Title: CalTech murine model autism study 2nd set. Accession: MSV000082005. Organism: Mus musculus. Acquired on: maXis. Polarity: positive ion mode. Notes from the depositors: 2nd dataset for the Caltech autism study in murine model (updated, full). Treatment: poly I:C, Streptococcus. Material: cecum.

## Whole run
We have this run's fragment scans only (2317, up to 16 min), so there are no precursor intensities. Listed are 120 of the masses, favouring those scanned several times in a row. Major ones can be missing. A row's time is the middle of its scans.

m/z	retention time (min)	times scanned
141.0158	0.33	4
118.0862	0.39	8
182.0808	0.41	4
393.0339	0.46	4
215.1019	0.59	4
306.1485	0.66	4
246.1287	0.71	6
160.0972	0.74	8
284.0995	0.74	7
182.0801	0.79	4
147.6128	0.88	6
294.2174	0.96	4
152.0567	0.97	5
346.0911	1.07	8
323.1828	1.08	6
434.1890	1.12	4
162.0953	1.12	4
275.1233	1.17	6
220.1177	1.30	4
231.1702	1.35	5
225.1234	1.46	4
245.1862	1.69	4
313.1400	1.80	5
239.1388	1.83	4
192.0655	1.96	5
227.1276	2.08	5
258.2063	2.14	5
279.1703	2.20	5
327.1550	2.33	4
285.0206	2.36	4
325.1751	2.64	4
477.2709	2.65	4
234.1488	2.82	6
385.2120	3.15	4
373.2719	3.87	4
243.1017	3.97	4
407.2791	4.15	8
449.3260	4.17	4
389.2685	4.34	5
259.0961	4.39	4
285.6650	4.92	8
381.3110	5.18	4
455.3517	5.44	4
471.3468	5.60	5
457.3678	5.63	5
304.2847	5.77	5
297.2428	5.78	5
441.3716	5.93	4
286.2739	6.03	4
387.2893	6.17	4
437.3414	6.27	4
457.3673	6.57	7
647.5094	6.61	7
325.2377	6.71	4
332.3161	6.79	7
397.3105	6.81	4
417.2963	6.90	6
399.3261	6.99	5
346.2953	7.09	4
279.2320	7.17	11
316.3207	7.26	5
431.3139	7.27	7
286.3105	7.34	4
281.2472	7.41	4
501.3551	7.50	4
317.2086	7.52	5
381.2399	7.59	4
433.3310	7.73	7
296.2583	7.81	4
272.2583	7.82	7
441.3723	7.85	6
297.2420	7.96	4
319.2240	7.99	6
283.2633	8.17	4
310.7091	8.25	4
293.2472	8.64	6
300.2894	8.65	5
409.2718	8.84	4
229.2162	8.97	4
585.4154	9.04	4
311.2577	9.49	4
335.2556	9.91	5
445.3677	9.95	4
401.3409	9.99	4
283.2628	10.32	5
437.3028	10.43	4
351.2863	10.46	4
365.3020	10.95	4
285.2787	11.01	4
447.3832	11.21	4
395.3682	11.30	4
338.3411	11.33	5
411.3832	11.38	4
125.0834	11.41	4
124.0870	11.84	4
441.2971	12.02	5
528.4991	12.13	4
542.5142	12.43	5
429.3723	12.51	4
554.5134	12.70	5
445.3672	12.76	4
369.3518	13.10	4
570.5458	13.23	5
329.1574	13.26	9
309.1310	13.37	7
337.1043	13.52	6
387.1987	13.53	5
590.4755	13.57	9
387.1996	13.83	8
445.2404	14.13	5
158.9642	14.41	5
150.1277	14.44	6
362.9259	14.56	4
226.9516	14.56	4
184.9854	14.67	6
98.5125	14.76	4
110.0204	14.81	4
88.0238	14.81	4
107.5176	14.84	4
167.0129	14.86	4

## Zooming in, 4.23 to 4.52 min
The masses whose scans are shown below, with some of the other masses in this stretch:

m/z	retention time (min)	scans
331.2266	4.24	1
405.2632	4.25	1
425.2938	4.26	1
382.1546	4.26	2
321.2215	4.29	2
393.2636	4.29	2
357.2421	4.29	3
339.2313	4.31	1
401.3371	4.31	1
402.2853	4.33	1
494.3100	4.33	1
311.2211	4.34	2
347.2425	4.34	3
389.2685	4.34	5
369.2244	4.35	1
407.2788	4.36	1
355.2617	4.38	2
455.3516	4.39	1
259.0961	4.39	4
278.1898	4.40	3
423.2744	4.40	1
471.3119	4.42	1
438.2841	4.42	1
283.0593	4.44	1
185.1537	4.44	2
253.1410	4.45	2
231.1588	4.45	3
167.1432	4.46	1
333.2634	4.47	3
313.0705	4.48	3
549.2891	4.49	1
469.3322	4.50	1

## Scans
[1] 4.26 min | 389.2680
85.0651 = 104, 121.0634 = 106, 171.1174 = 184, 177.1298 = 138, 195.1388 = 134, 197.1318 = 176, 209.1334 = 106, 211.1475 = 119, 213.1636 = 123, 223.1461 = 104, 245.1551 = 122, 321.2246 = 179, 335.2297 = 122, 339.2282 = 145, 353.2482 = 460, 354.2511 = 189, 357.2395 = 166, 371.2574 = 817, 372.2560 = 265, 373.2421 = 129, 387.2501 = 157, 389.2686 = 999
Peaks explained: 371.2574 C24H35O3+, 353.2482 C24H33O2+. Composition C24H37O4+; not identified further. Possibly formed in the source.

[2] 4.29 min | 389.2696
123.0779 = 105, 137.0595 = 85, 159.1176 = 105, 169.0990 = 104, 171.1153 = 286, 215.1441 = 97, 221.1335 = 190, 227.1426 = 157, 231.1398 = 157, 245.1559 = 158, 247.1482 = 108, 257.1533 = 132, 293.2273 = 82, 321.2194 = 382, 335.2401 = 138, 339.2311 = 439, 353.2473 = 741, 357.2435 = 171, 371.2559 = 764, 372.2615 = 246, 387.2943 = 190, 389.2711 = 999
Composition C24H37O4+; not identified further. Possibly formed in the source.

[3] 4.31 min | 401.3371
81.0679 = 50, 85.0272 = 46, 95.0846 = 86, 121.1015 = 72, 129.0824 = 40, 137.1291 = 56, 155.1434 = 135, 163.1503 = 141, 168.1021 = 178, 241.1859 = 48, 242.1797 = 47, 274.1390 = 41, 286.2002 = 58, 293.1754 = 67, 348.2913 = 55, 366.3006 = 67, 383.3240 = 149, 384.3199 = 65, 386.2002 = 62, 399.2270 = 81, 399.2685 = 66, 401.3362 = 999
Losses from the precursor: H2O to 383.3240, H2O + NH3 to 366.3006. Small ions: 121.1015 C9H13+.

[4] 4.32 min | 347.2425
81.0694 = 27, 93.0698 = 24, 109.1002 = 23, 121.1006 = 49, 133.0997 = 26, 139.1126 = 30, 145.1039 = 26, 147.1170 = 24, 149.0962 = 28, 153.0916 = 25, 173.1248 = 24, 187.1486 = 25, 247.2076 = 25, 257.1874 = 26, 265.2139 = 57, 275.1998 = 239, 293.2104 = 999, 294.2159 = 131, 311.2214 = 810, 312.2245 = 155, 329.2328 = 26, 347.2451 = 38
Fragment formulas: 311.2214 C18H31O4+, 293.2104 C18H29O3+, 275.1998 C18H27O2+, 121.1006 C9H13+. C18H35O6+; most likely C18H34O6 as [M+H]+. No structure assigned.

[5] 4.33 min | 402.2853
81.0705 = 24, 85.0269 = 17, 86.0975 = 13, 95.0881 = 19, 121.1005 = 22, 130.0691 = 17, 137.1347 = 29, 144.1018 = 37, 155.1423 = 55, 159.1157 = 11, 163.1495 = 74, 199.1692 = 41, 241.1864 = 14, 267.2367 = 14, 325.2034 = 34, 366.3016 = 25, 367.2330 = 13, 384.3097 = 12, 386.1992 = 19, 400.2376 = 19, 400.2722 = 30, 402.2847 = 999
Best ion formula, uncertain: C21H40NO6+.

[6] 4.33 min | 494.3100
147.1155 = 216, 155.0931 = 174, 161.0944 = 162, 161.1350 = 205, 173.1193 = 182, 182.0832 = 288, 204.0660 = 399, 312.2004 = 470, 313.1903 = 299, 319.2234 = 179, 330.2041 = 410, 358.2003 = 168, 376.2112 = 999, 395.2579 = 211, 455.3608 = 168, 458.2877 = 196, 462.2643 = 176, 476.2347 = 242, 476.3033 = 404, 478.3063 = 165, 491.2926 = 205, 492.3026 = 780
Losses from the precursor: 2 H2O to 458.2877.

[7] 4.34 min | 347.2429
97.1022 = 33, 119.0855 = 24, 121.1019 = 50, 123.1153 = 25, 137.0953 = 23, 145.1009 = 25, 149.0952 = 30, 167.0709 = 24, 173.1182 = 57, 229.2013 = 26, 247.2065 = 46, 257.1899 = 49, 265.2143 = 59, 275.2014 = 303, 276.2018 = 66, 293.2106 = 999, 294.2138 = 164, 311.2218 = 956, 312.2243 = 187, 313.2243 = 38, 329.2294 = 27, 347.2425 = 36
Fragment formulas: 311.2218 C18H31O4+, 293.2106 C18H29O3+, 275.2014 C18H27O2+, 265.2143 C17H29O2+. C18H35O6+; most likely C18H34O6 as [M+H]+. No structure assigned. Likely class: Fatty Acyls.
Candidates for C18H34O6 [M+H]+, with the chance of each:
  Phloionic acid, O=C(O)CCCCCCCC(O)C(O)CCCCCCCC(=O)O (46%)
  13-(2,3-dihydroxycyclopentyl)-6,7-dihydroxytridecanoic acid, O=C(O)CCCCC(O)C(O)CCCCCCC1CCC(O)C1O (3%)
  something else (51%)

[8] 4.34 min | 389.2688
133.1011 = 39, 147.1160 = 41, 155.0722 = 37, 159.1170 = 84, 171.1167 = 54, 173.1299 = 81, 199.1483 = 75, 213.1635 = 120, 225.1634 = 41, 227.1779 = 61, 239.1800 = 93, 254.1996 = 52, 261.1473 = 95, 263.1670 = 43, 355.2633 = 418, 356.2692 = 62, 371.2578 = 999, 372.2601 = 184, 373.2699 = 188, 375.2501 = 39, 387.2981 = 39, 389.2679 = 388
Assigned ions: 371.2578 C24H35O3+, 261.1473 C16H21O3+, 239.1800 C18H23+, 213.1635 C16H21+, 199.1483 C15H19+, 159.1170 C12H15+. Composition C24H37O4+; not identified further.

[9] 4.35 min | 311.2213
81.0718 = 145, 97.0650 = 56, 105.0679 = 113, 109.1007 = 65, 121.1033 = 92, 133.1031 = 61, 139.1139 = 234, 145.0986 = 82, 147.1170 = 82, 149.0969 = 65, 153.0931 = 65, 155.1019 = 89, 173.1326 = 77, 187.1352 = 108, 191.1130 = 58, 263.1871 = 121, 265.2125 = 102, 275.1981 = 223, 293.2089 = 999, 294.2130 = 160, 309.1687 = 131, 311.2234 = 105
Comes out with scan 4, and together they fit one molecule, C18H34O6, as [M+H]+ there and [M+H-2H2O]+ here. That would make the ion C18H31O4+.

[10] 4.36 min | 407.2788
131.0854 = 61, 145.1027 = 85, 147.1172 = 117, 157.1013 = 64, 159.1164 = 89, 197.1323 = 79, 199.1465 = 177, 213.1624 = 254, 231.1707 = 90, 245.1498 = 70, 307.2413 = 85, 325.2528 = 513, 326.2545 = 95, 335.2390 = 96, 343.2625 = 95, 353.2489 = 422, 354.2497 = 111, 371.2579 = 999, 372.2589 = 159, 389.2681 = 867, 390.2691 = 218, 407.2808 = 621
Losses: H2O (water) to 389.2681, H4O2 (two waters) to 371.2579. C24H38O5, [M+H]+: 3-alpha-7-beta-12-keto or an isomer (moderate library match). CC(CCC(=O)O)C1CCC2C3C(O)CC4CC(O)CCC4(C)C3CC(=O)C12C

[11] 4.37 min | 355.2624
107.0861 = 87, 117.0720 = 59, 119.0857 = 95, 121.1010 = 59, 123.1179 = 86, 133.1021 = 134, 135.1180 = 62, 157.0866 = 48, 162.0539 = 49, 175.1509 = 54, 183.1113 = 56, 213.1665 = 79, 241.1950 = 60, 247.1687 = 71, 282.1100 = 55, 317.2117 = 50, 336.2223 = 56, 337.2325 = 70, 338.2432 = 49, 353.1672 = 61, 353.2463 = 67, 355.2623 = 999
Fragments: 133.1021 C10H13+, 119.0857 C9H11+, 107.0861 C8H11+. Best ion formula, uncertain: C24H35O2+.

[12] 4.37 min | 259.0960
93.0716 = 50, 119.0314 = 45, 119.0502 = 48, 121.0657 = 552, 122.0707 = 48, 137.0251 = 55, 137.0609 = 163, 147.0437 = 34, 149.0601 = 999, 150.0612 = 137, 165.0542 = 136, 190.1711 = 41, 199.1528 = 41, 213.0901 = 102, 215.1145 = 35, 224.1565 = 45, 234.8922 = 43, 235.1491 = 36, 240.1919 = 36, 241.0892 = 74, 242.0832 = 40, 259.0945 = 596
Tentatively O-Desmethylangolensin, CC(C(=O)c1ccc(O)cc1O)c1ccc(O)cc1 (C15H14O4, [M+H]+). This scan alone may not settle the call.
Candidates for C15H14O4 [M+H]+, with the chance of each:
  O-Desmethylangolensin, CC(C(=O)c1ccc(O)cc1O)c1ccc(O)cc1 (52%)
  something else (48%)

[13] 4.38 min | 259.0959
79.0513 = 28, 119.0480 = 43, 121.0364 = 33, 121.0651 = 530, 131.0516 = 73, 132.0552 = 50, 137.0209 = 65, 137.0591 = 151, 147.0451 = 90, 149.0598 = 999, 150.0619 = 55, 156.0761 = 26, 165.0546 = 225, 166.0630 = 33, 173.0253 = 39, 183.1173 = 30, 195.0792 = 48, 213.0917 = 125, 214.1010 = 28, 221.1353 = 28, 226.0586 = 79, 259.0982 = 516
Assigned ions: 213.0917 C14H13O2+, 165.0546 C9H9O3+, 149.0598 C9H9O2+, 147.0451 C9H7O2+, 137.0591 C8H9O2+, 121.0651 C8H9O+. Composition C15H15O4+; not identified further.

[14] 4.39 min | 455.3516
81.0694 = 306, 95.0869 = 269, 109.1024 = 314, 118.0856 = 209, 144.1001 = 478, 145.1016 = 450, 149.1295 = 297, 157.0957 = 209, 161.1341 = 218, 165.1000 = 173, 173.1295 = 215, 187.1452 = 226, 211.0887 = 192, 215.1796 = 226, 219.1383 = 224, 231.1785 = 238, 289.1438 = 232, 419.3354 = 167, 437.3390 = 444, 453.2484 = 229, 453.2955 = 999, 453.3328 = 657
Losses from the precursor: H2O to 437.3390. Small ions: 145.1016 C11H13+, 118.0856 C5H12NO2+, 109.1024 C8H13+, 81.0694 C6H9+.

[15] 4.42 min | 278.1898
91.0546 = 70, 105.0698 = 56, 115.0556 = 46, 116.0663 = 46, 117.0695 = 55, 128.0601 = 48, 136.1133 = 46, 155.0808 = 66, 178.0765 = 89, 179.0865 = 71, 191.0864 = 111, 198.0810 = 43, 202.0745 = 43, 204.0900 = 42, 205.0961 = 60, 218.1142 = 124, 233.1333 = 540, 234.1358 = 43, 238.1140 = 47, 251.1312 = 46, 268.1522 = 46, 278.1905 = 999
Composition C20H24N+; not identified further.

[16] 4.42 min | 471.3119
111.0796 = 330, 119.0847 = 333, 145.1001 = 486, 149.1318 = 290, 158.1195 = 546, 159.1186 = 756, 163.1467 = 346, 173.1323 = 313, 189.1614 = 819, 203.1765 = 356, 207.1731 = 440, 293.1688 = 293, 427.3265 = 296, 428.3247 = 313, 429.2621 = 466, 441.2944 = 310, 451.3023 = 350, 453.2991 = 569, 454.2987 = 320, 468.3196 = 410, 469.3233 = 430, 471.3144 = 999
Losses from the precursor: H2O to 453.2991, C3H6 to 429.2621. Small ions: 173.1323 C13H17+.

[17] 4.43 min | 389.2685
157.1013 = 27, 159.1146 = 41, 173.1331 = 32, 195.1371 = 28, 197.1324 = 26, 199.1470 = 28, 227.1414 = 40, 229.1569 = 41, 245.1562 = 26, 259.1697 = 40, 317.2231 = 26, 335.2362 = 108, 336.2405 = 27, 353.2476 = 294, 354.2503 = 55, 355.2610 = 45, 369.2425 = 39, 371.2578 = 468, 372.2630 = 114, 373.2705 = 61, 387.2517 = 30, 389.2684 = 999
Comes out with scan 10, and together they fit one molecule, C24H38O5, as [M+H]+ there and [M+H-H2O]+ here. The ion is then C24H37O4+.

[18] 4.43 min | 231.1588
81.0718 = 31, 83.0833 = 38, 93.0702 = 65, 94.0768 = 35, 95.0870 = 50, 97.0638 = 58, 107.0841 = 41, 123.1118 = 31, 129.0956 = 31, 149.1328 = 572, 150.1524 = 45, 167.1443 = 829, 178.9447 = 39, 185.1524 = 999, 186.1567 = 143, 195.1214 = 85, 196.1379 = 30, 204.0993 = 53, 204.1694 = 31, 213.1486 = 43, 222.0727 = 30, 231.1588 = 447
C12H23O4+; most likely C12H22O4 as [M+H]+. No structure assigned.

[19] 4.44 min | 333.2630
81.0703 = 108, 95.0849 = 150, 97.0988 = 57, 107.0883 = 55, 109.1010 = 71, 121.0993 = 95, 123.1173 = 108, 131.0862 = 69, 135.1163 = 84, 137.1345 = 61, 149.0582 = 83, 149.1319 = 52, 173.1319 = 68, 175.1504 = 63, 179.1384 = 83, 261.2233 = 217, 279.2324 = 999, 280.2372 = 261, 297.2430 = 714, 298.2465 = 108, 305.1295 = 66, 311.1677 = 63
Peaks explained: 297.2430 C18H33O3+, 279.2324 C18H31O2+. C18H37O5+; most likely C18H36O5 as [M+H]+. No structure assigned.

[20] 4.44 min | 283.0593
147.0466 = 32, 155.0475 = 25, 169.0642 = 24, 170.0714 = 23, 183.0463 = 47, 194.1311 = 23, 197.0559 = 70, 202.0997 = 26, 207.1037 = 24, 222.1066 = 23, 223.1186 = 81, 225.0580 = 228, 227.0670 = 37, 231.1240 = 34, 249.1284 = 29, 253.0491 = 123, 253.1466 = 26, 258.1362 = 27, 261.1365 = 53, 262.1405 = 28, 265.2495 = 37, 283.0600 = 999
Best ion formula, uncertain: C16H11O5+.

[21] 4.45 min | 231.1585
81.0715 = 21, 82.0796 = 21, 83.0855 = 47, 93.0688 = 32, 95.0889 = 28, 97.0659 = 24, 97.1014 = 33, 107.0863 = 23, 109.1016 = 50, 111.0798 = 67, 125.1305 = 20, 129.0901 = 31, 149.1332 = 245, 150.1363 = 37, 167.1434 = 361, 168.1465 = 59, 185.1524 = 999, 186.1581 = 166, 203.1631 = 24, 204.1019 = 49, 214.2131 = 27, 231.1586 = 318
C12H23O4+; most likely C12H22O4 as [M+H]+. No structure assigned.

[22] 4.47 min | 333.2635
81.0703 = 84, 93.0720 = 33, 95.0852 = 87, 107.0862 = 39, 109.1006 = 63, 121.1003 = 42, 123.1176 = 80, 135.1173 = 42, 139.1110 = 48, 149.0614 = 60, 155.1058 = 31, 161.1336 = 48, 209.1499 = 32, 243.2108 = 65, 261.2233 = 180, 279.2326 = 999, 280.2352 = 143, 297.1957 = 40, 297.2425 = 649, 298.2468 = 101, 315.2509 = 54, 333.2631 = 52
C18H37O5+; most likely C18H36O5 as [M+H]+. No structure assigned. Likely class: Fatty Acyls.

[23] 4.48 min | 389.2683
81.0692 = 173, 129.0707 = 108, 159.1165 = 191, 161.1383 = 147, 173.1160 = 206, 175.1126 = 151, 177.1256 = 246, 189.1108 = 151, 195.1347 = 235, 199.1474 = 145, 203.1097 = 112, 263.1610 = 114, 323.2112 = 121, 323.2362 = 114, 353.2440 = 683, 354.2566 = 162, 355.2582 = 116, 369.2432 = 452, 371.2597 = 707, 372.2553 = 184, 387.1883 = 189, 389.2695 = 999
Elutes with scan 10, and the two masses fit one molecule, C24H38O5, as [M+H]+ there and [M+H-H2O]+ here. The ion is then C24H37O4+.

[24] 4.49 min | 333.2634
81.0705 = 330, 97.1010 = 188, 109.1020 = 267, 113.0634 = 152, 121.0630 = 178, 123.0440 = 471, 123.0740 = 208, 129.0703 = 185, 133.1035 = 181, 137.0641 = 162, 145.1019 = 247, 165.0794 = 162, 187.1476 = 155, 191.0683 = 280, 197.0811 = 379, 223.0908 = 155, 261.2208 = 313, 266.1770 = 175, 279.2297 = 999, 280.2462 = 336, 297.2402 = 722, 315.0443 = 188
Best ion formula, uncertain: C18H37O5+. Some main peaks are unassigned, so the spectrum may be mixed.

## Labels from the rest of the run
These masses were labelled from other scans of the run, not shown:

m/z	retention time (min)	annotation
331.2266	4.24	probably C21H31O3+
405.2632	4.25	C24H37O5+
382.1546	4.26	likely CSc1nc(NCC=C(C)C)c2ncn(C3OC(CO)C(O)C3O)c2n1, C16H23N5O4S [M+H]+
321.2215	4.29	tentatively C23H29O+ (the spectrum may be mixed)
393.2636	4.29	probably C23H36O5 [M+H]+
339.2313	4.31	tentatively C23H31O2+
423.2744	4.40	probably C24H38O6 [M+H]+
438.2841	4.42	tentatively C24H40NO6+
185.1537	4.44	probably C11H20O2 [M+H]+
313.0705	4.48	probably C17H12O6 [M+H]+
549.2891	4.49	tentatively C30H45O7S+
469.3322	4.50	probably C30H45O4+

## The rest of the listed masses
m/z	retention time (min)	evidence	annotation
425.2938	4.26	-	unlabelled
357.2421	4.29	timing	probably [M+H-2H2O]+ of the molecule that gives 393.2636 (C23H36O5)
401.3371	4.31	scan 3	unlabelled
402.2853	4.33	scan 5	tentatively C21H40NO6+
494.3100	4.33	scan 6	unlabelled
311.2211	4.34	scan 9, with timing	probably [M+H-2H2O]+ of the molecule that gives 347.2425 (C18H34O6)
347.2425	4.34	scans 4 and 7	probably C18H34O6 [M+H]+
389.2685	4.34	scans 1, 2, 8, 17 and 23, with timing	probably [M+H-H2O]+ of the molecule that gives 407.2788 (tentatively 3-alpha-7-beta-12-keto or an isomer)
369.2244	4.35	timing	probably [M+Na]+ of the molecule that gives 347.2425 (C18H34O6)
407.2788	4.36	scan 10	tentatively 3-alpha-7-beta-12-keto or an isomer, C24H38O5 [M+H]+
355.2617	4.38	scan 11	tentatively C24H35O2+
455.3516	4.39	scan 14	unlabelled
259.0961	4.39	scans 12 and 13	tentatively O-Desmethylangolensin, C15H14O4 [M+H]+
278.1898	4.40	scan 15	C20H24N+
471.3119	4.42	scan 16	unlabelled
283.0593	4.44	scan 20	tentatively C16H11O5+
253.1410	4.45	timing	probably [M+Na]+ of the molecule that gives 231.1588 (C12H22O4)
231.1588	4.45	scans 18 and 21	probably C12H22O4 [M+H]+
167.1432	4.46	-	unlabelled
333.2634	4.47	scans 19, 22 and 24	probably C18H36O5 [M+H]+

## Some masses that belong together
- At 4.29 min, 2 masses probably come from one molecule, C23H36O5: 393.2636 [M+H]+ and 357.2421 [M+H-2H2O]+.
- At 4.34 min, 3 masses probably come from one molecule, C18H34O6: 347.2425 [M+H]+, 369.2244 [M+Na]+ and 311.2211 [M+H-2H2O]+.
- At 4.36 min, 2 masses probably come from one molecule, tentatively 3-alpha-7-beta-12-keto or an isomer (C24H38O5): 407.2788 [M+H]+ and 389.2685 [M+H-H2O]+.
- At 4.45 min, 2 masses probably come from one molecule, C12H22O4: 231.1588 [M+H]+ and 253.1410 [M+Na]+.